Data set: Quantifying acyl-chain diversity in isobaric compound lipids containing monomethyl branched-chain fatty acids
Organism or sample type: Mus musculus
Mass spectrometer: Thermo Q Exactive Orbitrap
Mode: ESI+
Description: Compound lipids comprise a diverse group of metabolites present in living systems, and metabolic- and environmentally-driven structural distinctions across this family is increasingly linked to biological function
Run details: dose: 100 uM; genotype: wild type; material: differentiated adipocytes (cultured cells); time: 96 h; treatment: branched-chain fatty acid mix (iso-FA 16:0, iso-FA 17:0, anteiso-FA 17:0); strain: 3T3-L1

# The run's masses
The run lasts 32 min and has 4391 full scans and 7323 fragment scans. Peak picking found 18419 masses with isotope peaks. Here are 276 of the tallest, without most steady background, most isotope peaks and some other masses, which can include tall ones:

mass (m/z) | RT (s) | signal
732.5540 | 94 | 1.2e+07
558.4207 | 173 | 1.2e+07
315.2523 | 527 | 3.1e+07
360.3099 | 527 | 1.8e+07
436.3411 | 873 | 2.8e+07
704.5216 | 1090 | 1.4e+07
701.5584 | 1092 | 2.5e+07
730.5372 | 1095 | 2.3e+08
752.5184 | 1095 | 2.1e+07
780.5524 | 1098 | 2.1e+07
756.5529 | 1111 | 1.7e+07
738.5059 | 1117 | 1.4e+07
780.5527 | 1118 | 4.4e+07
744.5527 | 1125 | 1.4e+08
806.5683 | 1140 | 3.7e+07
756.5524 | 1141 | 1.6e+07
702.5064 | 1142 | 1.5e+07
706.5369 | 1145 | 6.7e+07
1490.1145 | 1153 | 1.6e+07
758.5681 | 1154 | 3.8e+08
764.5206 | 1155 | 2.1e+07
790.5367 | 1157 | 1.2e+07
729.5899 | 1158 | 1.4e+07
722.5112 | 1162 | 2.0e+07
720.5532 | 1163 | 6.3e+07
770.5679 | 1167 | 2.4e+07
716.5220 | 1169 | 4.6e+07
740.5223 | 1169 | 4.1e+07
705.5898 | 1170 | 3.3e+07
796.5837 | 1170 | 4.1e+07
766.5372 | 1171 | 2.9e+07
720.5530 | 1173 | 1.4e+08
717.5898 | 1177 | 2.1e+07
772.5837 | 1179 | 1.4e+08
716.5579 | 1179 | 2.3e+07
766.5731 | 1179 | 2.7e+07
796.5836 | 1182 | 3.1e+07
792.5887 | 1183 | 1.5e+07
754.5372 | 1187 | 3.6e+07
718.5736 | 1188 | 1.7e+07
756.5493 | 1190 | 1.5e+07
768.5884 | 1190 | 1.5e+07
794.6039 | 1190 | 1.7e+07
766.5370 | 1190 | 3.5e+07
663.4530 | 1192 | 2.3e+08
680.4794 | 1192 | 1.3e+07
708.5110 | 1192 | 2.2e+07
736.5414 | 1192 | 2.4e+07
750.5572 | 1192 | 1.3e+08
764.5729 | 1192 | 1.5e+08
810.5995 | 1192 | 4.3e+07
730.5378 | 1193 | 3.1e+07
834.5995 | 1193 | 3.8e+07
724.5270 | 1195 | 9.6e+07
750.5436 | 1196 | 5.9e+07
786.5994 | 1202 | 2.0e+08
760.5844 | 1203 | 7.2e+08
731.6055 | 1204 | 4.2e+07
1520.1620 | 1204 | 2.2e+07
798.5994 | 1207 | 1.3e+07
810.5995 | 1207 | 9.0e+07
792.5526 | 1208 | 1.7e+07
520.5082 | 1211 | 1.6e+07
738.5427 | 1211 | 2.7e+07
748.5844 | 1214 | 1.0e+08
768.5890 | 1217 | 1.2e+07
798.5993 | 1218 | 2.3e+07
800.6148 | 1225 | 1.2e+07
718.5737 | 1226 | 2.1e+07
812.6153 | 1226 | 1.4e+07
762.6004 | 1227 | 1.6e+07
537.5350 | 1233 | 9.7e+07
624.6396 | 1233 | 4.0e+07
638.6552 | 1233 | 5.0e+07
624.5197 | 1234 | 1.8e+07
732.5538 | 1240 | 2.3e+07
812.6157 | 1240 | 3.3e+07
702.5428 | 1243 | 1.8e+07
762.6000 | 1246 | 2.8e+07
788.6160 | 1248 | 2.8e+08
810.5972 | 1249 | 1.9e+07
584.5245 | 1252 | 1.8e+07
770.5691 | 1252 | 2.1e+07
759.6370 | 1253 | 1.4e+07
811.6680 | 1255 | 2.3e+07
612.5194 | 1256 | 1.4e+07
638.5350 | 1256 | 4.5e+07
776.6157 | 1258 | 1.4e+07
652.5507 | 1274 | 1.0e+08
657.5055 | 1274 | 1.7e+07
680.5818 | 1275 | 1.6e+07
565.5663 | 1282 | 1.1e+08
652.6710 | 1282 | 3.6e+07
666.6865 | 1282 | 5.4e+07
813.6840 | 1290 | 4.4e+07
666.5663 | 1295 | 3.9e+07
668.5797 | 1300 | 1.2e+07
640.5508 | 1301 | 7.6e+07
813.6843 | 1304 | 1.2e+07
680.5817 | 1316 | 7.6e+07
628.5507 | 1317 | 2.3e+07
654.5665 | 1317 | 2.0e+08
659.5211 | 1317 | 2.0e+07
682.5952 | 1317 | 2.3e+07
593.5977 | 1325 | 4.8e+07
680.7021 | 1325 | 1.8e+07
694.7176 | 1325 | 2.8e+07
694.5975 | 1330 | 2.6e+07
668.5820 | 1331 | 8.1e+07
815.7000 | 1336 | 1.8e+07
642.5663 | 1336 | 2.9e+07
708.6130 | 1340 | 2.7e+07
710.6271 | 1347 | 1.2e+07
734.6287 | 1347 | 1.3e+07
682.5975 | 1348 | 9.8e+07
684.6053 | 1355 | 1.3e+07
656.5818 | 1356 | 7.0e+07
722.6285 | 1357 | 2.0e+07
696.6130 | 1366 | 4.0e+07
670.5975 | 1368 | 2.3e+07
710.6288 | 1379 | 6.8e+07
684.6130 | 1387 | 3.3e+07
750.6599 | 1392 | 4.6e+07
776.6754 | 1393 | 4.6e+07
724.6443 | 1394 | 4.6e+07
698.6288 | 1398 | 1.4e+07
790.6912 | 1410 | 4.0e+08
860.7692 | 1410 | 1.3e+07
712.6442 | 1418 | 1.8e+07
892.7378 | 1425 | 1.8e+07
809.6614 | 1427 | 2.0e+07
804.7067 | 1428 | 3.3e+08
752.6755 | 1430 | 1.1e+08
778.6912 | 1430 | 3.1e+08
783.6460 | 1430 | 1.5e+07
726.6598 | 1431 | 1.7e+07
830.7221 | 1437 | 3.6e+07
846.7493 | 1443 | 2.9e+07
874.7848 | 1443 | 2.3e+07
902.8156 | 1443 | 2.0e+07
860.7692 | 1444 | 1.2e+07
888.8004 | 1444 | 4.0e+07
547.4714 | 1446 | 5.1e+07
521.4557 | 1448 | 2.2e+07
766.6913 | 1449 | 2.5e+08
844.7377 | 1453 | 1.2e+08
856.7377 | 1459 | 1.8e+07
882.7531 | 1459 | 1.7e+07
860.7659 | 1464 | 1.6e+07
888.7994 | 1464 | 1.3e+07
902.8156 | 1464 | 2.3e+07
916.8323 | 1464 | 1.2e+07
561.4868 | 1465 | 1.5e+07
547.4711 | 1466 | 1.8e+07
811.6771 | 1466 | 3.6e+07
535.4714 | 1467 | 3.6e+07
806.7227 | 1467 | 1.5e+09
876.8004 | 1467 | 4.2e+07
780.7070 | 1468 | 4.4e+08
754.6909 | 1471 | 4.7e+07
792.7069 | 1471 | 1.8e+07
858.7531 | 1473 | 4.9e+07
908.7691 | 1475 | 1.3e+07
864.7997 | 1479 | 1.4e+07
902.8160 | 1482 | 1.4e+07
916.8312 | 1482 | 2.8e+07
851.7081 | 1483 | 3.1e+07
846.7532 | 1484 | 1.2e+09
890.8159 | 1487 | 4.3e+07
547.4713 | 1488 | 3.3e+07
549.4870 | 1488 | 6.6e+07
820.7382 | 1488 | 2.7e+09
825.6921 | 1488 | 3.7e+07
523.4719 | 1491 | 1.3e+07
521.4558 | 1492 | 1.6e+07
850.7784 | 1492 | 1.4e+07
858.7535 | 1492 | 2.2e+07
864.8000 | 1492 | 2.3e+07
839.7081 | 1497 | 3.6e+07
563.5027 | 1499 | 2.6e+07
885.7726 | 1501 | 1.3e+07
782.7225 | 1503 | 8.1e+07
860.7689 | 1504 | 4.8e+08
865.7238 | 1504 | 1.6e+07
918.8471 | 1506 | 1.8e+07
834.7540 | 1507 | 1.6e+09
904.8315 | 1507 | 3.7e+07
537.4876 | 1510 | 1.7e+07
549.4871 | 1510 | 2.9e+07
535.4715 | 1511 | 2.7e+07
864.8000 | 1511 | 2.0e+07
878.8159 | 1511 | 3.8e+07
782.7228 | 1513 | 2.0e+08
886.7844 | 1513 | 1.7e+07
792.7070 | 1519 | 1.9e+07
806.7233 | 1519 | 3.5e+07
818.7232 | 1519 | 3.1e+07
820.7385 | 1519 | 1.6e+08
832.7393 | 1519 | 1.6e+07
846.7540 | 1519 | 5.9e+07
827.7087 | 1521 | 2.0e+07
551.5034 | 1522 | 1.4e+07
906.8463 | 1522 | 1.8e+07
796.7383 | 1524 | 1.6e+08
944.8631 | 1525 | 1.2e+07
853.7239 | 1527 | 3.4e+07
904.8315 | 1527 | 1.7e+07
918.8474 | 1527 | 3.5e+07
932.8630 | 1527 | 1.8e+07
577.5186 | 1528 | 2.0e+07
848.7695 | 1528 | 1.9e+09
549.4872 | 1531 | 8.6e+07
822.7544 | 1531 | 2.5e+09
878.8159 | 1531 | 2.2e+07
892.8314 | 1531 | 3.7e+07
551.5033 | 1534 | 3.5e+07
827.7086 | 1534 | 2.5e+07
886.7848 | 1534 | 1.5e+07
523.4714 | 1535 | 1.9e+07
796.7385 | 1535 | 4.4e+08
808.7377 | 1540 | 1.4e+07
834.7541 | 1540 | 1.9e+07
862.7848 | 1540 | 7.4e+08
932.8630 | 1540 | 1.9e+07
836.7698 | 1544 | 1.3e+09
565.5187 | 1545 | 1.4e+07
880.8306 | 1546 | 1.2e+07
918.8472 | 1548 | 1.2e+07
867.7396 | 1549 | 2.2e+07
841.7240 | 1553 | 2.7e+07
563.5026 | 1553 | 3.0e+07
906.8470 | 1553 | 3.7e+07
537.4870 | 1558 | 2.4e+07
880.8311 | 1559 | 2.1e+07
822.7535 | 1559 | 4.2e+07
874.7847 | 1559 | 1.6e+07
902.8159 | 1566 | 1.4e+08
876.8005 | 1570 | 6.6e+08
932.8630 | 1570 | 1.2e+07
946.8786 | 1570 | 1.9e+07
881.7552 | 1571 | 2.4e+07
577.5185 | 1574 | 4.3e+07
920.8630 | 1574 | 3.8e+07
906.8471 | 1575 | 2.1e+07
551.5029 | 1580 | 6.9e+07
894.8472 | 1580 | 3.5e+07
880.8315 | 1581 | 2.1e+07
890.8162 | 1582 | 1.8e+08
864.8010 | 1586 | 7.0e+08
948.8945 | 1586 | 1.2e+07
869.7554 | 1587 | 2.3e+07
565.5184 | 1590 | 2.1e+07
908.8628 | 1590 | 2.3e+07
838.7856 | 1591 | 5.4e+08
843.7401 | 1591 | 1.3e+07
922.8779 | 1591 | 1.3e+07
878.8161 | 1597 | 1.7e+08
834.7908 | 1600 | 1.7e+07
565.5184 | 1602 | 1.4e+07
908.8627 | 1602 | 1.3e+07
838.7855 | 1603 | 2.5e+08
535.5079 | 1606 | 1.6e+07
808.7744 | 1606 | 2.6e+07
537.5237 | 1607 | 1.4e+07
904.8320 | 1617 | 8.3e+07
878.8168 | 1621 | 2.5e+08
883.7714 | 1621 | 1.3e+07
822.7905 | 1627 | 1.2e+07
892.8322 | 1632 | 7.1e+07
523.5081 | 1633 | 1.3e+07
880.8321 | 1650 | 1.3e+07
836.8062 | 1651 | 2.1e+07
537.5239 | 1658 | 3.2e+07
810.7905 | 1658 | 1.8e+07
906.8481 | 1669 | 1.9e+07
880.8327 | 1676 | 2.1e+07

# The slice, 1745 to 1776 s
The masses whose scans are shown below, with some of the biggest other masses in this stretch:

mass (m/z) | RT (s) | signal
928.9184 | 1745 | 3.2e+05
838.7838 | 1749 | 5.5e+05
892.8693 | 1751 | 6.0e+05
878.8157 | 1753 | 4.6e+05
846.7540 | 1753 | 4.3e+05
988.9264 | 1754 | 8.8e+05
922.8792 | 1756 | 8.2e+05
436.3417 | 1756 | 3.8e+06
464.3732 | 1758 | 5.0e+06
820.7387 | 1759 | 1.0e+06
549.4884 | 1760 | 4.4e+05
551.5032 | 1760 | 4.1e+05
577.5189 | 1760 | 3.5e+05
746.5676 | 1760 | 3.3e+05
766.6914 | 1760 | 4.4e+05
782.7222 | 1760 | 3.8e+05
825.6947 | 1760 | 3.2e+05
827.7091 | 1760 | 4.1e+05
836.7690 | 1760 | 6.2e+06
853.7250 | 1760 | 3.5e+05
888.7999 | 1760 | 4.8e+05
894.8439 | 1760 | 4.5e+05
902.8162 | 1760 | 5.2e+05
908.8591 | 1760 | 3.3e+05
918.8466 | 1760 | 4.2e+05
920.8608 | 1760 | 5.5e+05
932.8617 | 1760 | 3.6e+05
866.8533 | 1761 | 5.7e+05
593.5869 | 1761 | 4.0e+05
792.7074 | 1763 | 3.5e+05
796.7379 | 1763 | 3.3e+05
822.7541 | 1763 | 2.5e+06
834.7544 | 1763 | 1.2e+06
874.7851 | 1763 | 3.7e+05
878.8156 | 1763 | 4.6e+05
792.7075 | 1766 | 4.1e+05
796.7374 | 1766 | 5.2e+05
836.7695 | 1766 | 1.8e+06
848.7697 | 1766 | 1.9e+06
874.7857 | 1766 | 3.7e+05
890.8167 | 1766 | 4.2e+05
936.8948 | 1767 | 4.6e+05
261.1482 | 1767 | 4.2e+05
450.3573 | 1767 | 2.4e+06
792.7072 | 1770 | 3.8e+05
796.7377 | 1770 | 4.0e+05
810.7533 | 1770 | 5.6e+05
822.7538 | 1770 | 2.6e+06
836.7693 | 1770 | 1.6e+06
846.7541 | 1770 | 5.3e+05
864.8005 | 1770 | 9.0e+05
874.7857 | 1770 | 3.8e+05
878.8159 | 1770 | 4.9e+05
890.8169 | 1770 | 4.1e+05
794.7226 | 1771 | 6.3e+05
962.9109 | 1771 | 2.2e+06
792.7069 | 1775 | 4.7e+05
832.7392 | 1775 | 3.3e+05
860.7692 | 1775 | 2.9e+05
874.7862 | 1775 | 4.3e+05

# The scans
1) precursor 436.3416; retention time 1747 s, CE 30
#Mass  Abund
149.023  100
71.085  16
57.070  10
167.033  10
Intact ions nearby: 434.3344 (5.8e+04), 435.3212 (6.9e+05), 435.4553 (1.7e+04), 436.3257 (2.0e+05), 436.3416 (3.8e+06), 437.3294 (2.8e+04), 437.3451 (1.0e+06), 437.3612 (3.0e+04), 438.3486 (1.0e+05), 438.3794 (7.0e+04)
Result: Likely formula C26H42O4 ([M+NH4]+, ion C26H46NO4+). Likely class: Benzene and substituted derivatives.
Chance of each structure for C26H42O4 [M+NH4]+:
- Dinonyl phthalate, CCCCCCCCCOC(=O)c1ccccc1C(=O)OCCCCCCCCC 11%
- Octyl decyl phthalate, CCCCCCCCCCOC(=O)c1ccccc1C(=O)OCCCCCCCC 5%
- 1-O-heptyl 2-O-undecyl benzene-1,2-dicarboxylate, CCCCCCCCCCCOC(=O)c1ccccc1C(=O)OCCCCCCC 4%
- bis(2-ethylheptyl) benzene-1,2-dicarboxylate, CCCCCC(CC)COC(=O)c1ccccc1C(=O)OCC(CC)CCCCC 3%
- not listed 77%
Peaks:
- 57.070 C4H9+
- 71.085 C5H11+
- 149.023 C8H5O3+
- 167.033 C8H7O4+

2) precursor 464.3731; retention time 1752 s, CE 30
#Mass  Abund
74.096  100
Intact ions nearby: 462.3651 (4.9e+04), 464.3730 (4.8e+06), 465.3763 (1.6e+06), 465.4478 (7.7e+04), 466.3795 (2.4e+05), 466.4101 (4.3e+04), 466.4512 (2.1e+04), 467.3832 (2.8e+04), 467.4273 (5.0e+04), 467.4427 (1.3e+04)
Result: Ion formula probably C28H50NO4+.
Peaks:
- 74.096 C4H12N+

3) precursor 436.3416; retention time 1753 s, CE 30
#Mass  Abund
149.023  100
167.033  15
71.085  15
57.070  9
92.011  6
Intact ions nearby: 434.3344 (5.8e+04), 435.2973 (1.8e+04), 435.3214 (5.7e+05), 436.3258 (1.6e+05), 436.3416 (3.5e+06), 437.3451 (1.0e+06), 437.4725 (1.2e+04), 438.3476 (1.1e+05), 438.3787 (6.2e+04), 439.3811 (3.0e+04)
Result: Likely formula C26H42O4 ([M+NH4]+, ion C26H46NO4+). Likely class: Benzene and substituted derivatives.
Chance of each structure for C26H42O4 [M+NH4]+:
- Dinonyl phthalate, CCCCCCCCCOC(=O)c1ccccc1C(=O)OCCCCCCCCC 11%
- Octyl decyl phthalate, CCCCCCCCCCOC(=O)c1ccccc1C(=O)OCCCCCCCC 5%
- 1-O-heptyl 2-O-undecyl benzene-1,2-dicarboxylate, CCCCCCCCCCCOC(=O)c1ccccc1C(=O)OCCCCCCC 4%
- bis(2-ethylheptyl) benzene-1,2-dicarboxylate, CCCCCC(CC)COC(=O)c1ccccc1C(=O)OCC(CC)CCCCC 3%
- not listed 77%
Peaks:
- 57.070 C4H9+
- 71.085 C5H11+
- 149.023 C8H5O3+
- 167.033 C8H7O4+

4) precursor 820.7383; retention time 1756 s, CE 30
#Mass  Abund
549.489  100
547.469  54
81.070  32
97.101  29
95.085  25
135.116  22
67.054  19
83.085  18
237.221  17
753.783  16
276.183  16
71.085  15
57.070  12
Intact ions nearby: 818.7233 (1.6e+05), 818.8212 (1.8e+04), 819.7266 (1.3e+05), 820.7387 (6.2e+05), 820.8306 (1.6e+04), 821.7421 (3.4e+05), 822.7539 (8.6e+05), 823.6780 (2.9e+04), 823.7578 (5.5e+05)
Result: Lipid: TG 48:2 (C51H94O6, [M+NH4]+).
Peaks:
- 57.070 C4H9+
- 67.054 C5H7+
- 71.085 C5H11+
- 81.070 C6H9+
- 83.085 C6H11+
- 95.085 C7H11+
- 97.101 C7H13+
- 135.116 C10H15+
- 237.221 C16H29O+
- 547.469 C35H63O4+

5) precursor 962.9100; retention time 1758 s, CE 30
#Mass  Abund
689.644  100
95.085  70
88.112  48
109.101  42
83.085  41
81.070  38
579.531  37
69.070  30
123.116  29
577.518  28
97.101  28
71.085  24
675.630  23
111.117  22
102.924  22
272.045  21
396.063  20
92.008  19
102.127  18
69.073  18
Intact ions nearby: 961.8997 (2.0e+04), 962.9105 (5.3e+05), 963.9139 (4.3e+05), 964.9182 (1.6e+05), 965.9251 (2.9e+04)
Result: Composition C61H120NO6+; not identified further. Likely class: Glycerolipids.
Peaks:
- 69.070 C5H9+
- 71.085 C5H11+
- 81.070 C6H9+
- 83.085 C6H11+
- 95.085 C7H11+
- 97.101 C7H13+
- 109.101 C8H13+
- 111.117 C8H15+
- 123.116 C9H15+
- 577.518 C37H69O4+
- 689.644 C45H85O4+

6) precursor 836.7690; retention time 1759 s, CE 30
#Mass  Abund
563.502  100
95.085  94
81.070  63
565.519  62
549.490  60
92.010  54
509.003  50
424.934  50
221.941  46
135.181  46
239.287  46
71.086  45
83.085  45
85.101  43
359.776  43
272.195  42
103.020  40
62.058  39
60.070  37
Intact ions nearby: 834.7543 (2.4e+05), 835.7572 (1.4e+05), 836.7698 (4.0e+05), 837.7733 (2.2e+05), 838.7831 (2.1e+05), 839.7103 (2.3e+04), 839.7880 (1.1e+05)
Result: Likely formula C52H98O6 ([M+NH4]+, ion C52H102NO6+). Likely class: Glycerolipids.
Peaks:
- 71.086 C5H11+
- 81.070 C6H9+
- 83.085 C6H11+
- 85.101 C6H13+
- 95.085 C7H11+
- 563.502 C36H67O4+
- 565.519 C36H69O4+

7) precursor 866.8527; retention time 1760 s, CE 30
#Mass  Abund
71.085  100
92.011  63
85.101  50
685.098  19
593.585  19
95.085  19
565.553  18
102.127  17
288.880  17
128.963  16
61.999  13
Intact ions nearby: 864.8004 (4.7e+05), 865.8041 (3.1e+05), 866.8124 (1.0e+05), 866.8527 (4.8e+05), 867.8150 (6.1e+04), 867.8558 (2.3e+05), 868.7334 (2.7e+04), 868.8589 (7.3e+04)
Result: Ion formula probably C55H112NO5+. This scan alone may not settle the call.
Peaks:
- 71.085 C5H11+
- 85.101 C6H13+
- 95.085 C7H11+
- 565.553 C37H73O3+
- 593.585 C39H77O3+

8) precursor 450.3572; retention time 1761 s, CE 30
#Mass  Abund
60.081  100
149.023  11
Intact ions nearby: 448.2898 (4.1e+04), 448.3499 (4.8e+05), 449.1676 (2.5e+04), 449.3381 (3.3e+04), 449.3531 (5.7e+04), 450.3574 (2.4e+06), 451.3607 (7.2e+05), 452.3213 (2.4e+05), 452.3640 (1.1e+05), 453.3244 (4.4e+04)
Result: Composition C27H48NO4+; not identified further.
Peaks:
- 60.081 C3H10N+
- 149.023 C8H5O3+

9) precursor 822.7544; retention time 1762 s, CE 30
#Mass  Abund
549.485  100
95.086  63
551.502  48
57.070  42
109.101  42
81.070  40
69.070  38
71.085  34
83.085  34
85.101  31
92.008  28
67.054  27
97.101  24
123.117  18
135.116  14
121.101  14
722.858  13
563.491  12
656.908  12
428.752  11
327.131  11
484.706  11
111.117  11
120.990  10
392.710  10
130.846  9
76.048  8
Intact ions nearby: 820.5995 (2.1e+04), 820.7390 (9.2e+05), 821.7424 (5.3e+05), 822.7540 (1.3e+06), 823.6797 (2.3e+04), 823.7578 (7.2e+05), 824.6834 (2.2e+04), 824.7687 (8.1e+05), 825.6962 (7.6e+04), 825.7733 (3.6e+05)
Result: [M+NH4]+ of TG 48:1, C51H96O6 (rule-based lipid annotation).
Peaks:
- 57.070 C4H9+
- 67.054 C5H7+
- 69.070 C5H9+
- 71.085 C5H11+
- 81.070 C6H9+
- 83.085 C6H11+
- 85.101 C6H13+
- 95.086 C7H11+
- 97.101 C7H13+
- 109.101 C8H13+
- 111.117 C8H15+
- 121.101 C9H13+
- 123.117 C9H15+
- 135.116 C10H15+
- 549.485 C35H65O4+
- 551.502 C35H67O4+
- 563.491 C35H65NO4+•

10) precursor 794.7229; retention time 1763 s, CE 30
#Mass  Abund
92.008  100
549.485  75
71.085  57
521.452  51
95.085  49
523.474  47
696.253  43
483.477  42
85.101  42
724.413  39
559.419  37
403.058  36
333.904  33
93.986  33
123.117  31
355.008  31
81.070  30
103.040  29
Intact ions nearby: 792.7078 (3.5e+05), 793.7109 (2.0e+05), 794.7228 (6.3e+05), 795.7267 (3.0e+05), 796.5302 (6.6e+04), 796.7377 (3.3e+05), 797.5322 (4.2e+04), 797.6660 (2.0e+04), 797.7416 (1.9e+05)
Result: Level 3: TG 46:1 | C49H92O6 | [M+NH4]+.
Peaks:
- 71.085 C5H11+
- 81.070 C6H9+
- 85.101 C6H13+
- 95.085 C7H11+
- 123.117 C9H15+
- 483.477 C31H63O3+
- 549.485 C35H65O4+

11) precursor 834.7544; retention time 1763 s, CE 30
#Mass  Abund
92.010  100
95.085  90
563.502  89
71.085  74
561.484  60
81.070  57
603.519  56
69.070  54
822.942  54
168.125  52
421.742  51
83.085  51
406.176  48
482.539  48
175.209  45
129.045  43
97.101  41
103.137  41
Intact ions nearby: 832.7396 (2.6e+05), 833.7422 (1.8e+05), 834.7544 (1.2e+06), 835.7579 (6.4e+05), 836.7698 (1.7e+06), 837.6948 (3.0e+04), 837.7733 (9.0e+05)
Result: Composition C52H100NO6+; not identified further. Likely class: Glycerolipids.
Peaks:
- 69.070 C5H9+
- 71.085 C5H11+
- 81.070 C6H9+
- 83.085 C6H11+
- 95.085 C7H11+
- 97.101 C7H13+
- 563.502 C36H67O4+
- 603.519 C38H69NO4+•

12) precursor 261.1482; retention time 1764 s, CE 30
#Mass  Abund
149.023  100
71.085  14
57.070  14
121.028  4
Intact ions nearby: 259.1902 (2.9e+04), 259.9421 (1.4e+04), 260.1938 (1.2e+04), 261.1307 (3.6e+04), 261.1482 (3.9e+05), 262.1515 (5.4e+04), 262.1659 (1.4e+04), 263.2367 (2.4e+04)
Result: Composition C16H21O3+; not identified further. Likely class: Benzene and substituted derivatives.
Peaks:
- 57.070 C4H9+
- 71.085 C5H11+ (loss of C11H10O3)
- 149.023 C8H5O3+ (loss of C8H16)

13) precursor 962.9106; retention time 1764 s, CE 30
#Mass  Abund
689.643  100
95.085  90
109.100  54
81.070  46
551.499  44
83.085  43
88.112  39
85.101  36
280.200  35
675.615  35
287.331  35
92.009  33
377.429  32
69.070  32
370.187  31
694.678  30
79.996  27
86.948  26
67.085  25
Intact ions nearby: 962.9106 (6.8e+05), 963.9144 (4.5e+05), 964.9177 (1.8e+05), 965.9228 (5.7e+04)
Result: Composition C61H120NO6+; not identified further. Likely class: Glycerolipids.
Peaks:
- 69.070 C5H9+
- 81.070 C6H9+
- 83.085 C6H11+
- 85.101 C6H13+
- 95.085 C7H11+
- 109.100 C8H13+
- 675.615 C43H81NO4+•
- 689.643 C45H85O4+

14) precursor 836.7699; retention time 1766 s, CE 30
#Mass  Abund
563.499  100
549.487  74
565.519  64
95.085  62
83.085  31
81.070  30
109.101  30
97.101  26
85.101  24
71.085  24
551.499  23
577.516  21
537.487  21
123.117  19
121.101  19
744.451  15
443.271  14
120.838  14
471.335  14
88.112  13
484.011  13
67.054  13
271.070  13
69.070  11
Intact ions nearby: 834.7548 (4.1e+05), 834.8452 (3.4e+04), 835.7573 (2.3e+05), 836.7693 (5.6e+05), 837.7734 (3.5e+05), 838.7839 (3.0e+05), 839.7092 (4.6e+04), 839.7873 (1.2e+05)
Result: Composition C52H102NO6+; not identified further. Likely class: Glycerolipids.
Peaks:
- 67.054 C5H7+
- 69.070 C5H9+
- 71.085 C5H11+
- 81.070 C6H9+
- 83.085 C6H11+
- 85.101 C6H13+
- 95.085 C7H11+
- 97.101 C7H13+
- 109.101 C8H13+
- 121.101 C9H13+
- 123.117 C9H15+
- 537.487 C34H65O4+
- 549.487 C35H65O4+
- 565.519 C36H69O4+
- 577.516 C37H69O4+

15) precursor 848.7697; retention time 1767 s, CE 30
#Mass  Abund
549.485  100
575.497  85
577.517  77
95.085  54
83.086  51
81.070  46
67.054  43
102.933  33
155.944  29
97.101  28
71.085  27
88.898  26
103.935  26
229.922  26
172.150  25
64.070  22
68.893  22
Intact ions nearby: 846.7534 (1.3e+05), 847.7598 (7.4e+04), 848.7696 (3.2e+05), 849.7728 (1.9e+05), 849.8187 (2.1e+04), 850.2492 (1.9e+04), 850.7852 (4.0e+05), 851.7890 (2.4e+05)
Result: Likely formula C53H98O6 ([M+NH4]+, ion C53H102NO6+). Likely class: Glycerolipids.
Peaks:
- 67.054 C5H7+
- 71.085 C5H11+
- 81.070 C6H9+
- 83.086 C6H11+
- 95.085 C7H11+
- 97.101 C7H13+
- 549.485 C35H65O4+
- 577.517 C37H69O4+

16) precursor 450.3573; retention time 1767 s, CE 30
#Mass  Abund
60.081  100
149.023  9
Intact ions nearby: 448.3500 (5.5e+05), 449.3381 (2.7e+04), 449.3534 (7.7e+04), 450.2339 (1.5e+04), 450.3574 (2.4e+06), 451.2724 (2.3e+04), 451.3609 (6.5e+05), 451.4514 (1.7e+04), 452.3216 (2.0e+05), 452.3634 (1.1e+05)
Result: Composition C27H48NO4+; not identified further.
Peaks:
- 60.081 C3H10N+
- 149.023 C8H5O3+

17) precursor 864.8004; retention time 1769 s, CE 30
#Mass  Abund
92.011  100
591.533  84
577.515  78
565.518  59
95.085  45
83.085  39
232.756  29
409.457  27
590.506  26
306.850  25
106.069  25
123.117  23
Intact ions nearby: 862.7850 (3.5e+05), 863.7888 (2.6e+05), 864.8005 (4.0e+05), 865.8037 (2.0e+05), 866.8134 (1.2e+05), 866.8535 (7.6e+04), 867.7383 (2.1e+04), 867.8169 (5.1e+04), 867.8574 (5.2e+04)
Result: triacylglycerol; TG 51:1; C54H102O6; [M+NH4]+.
Peaks:
- 83.085 C6H11+
- 95.085 C7H11+
- 123.117 C9H15+
- 565.518 C36H69O4+
- 591.533 C38H71O4+

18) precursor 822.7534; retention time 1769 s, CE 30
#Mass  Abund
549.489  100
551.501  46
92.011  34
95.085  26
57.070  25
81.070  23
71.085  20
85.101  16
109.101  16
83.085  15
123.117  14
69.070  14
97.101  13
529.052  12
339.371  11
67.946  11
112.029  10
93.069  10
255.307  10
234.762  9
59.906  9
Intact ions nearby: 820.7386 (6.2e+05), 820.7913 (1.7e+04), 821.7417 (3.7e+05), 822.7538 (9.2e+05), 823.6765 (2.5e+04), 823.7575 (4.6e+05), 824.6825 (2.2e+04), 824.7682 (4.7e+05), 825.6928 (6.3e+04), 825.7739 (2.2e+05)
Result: Lipid: TG 48:1 (C51H96O6, [M+NH4]+). Sum composition; the individual chains are not resolved.
Peaks:
- 57.070 C4H9+
- 69.070 C5H9+
- 71.085 C5H11+
- 81.070 C6H9+
- 83.085 C6H11+
- 85.101 C6H13+
- 93.069 C7H9+
- 95.085 C7H11+
- 97.101 C7H13+
- 109.101 C8H13+
- 123.117 C9H15+
- 551.501 C35H67O4+

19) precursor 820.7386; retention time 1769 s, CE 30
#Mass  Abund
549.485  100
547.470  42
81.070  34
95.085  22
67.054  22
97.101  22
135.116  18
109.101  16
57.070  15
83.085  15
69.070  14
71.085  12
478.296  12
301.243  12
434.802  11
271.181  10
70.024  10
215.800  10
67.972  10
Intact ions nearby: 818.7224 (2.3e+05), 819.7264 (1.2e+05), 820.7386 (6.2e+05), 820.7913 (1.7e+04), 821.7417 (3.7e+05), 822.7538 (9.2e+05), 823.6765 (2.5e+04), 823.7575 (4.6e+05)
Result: [M+NH4]+ of TG 48:2, C51H94O6 (rule-based lipid annotation). Only the total of carbons and double bonds is known.
Peaks:
- 57.070 C4H9+
- 67.054 C5H7+
- 69.070 C5H9+
- 71.085 C5H11+
- 81.070 C6H9+
- 83.085 C6H11+
- 95.085 C7H11+
- 97.101 C7H13+
- 109.101 C8H13+
- 135.116 C10H15+
- 547.470 C35H63O4+
- 549.485 C35H65O4+

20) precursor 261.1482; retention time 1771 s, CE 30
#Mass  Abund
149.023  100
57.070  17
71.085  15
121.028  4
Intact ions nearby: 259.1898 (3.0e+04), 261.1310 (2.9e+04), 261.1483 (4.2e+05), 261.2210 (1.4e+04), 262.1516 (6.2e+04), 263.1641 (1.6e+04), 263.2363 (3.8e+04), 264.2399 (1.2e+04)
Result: Composition C16H21O3+; not identified further. Likely class: Benzene and substituted derivatives.
Peaks:
- 57.070 C4H9+
- 71.085 C5H11+ (loss of C11H10O3)
- 149.023 C8H5O3+ (loss of C8H16)

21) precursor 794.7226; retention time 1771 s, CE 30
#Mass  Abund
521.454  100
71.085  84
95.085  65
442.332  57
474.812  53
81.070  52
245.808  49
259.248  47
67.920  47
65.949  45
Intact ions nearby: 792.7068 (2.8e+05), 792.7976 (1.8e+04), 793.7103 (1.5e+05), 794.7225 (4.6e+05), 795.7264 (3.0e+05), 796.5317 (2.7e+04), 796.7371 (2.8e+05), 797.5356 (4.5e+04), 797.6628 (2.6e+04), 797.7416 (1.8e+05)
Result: Likely formula C49H92O6 ([M+NH4]+, ion C49H96NO6+). Likely class: Glycerolipids.
Peaks:
- 71.085 C5H11+
- 81.070 C6H9+
- 95.085 C7H11+
- 521.454 C33H61O4+

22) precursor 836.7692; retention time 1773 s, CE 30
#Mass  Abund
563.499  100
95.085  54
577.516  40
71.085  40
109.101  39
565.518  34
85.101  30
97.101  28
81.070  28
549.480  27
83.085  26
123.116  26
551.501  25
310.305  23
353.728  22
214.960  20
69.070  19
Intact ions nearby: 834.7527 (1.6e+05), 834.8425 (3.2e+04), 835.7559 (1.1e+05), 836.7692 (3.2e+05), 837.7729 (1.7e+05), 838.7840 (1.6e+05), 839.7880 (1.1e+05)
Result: Level 3: TG 49:1 | C52H98O6 | [M+NH4]+. Sum composition; the individual chains are not resolved.
Peaks:
- 69.070 C5H9+
- 71.085 C5H11+
- 81.070 C6H9+
- 83.085 C6H11+
- 85.101 C6H13+
- 95.085 C7H11+
- 97.101 C7H13+
- 109.101 C8H13+
- 123.116 C9H15+
- 551.501 C35H67O4+
- 565.518 C36H69O4+
- 577.516 C37H69O4+

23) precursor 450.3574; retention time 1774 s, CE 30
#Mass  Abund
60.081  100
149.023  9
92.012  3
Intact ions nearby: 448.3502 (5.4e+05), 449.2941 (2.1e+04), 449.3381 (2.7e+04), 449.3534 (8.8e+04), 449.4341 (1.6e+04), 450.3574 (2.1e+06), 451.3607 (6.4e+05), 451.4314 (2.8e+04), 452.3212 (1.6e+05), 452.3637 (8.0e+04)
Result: Composition C27H48NO4+; not identified further.
Peaks:
- 60.081 C3H10N+
- 149.023 C8H5O3+

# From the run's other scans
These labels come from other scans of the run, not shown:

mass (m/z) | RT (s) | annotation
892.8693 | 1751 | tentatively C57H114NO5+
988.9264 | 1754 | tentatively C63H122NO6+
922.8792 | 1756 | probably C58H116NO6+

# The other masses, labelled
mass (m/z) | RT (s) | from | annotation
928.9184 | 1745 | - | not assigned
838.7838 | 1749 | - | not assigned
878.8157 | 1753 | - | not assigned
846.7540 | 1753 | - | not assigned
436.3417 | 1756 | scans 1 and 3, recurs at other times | probably C26H42O4 [M+NH4]+ (perhaps background, or a peak's tail)
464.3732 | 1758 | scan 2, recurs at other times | tentatively C28H50NO4+ (perhaps background, or a peak's tail)
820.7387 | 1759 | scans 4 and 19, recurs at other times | TG 48:2, C51H94O6 [M+NH4]+ (perhaps background, or a peak's tail)
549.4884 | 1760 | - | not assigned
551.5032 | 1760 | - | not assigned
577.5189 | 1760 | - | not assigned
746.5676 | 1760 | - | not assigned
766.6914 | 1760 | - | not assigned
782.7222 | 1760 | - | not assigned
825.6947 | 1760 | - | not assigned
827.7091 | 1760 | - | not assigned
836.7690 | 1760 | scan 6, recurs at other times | probably C52H98O6 [M+NH4]+ (perhaps background, or a peak's tail)
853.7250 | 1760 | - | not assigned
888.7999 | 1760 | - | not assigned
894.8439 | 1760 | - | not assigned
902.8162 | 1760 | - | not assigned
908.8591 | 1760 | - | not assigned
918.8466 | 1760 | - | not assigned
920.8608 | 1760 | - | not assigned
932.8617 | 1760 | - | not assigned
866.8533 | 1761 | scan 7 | tentatively C55H112NO5+
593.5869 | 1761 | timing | probably an in-source fragment of the molecule that gives 866.8533 (tentatively C55H112NO5+)
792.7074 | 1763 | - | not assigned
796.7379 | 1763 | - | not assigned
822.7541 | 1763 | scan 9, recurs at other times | TG 48:1, C51H96O6 [M+NH4]+ (perhaps background, or a peak's tail)
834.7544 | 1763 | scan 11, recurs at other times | C52H100NO6+ (perhaps background, or a peak's tail)
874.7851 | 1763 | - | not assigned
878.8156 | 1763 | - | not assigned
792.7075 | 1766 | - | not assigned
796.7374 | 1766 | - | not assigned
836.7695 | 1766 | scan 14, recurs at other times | C52H102NO6+ (perhaps background, or a peak's tail)
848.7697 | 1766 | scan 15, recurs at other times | probably C53H98O6 [M+NH4]+ (perhaps background, or a peak's tail)
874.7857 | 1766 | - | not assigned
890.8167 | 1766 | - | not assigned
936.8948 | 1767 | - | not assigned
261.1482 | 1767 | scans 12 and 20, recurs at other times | C16H21O3+ (perhaps background, or a peak's tail)
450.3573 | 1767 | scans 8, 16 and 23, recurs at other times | C27H48NO4+ (perhaps background, or a peak's tail)
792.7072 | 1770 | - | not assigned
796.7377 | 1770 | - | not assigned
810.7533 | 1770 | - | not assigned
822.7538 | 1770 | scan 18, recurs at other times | TG 48:1, C51H96O6 [M+NH4]+ (perhaps background, or a peak's tail)
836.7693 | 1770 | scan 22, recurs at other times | TG 49:1, C52H98O6 [M+NH4]+ (perhaps background, or a peak's tail)
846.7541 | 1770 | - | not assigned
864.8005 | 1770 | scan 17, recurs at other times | TG 51:1, C54H102O6 [M+NH4]+ (perhaps background, or a peak's tail)
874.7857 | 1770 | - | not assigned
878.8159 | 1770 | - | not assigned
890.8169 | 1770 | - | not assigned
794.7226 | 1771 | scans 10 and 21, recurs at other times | TG 46:1, C49H92O6 [M+NH4]+ (perhaps background, or a peak's tail)
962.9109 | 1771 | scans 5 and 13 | C61H120NO6+
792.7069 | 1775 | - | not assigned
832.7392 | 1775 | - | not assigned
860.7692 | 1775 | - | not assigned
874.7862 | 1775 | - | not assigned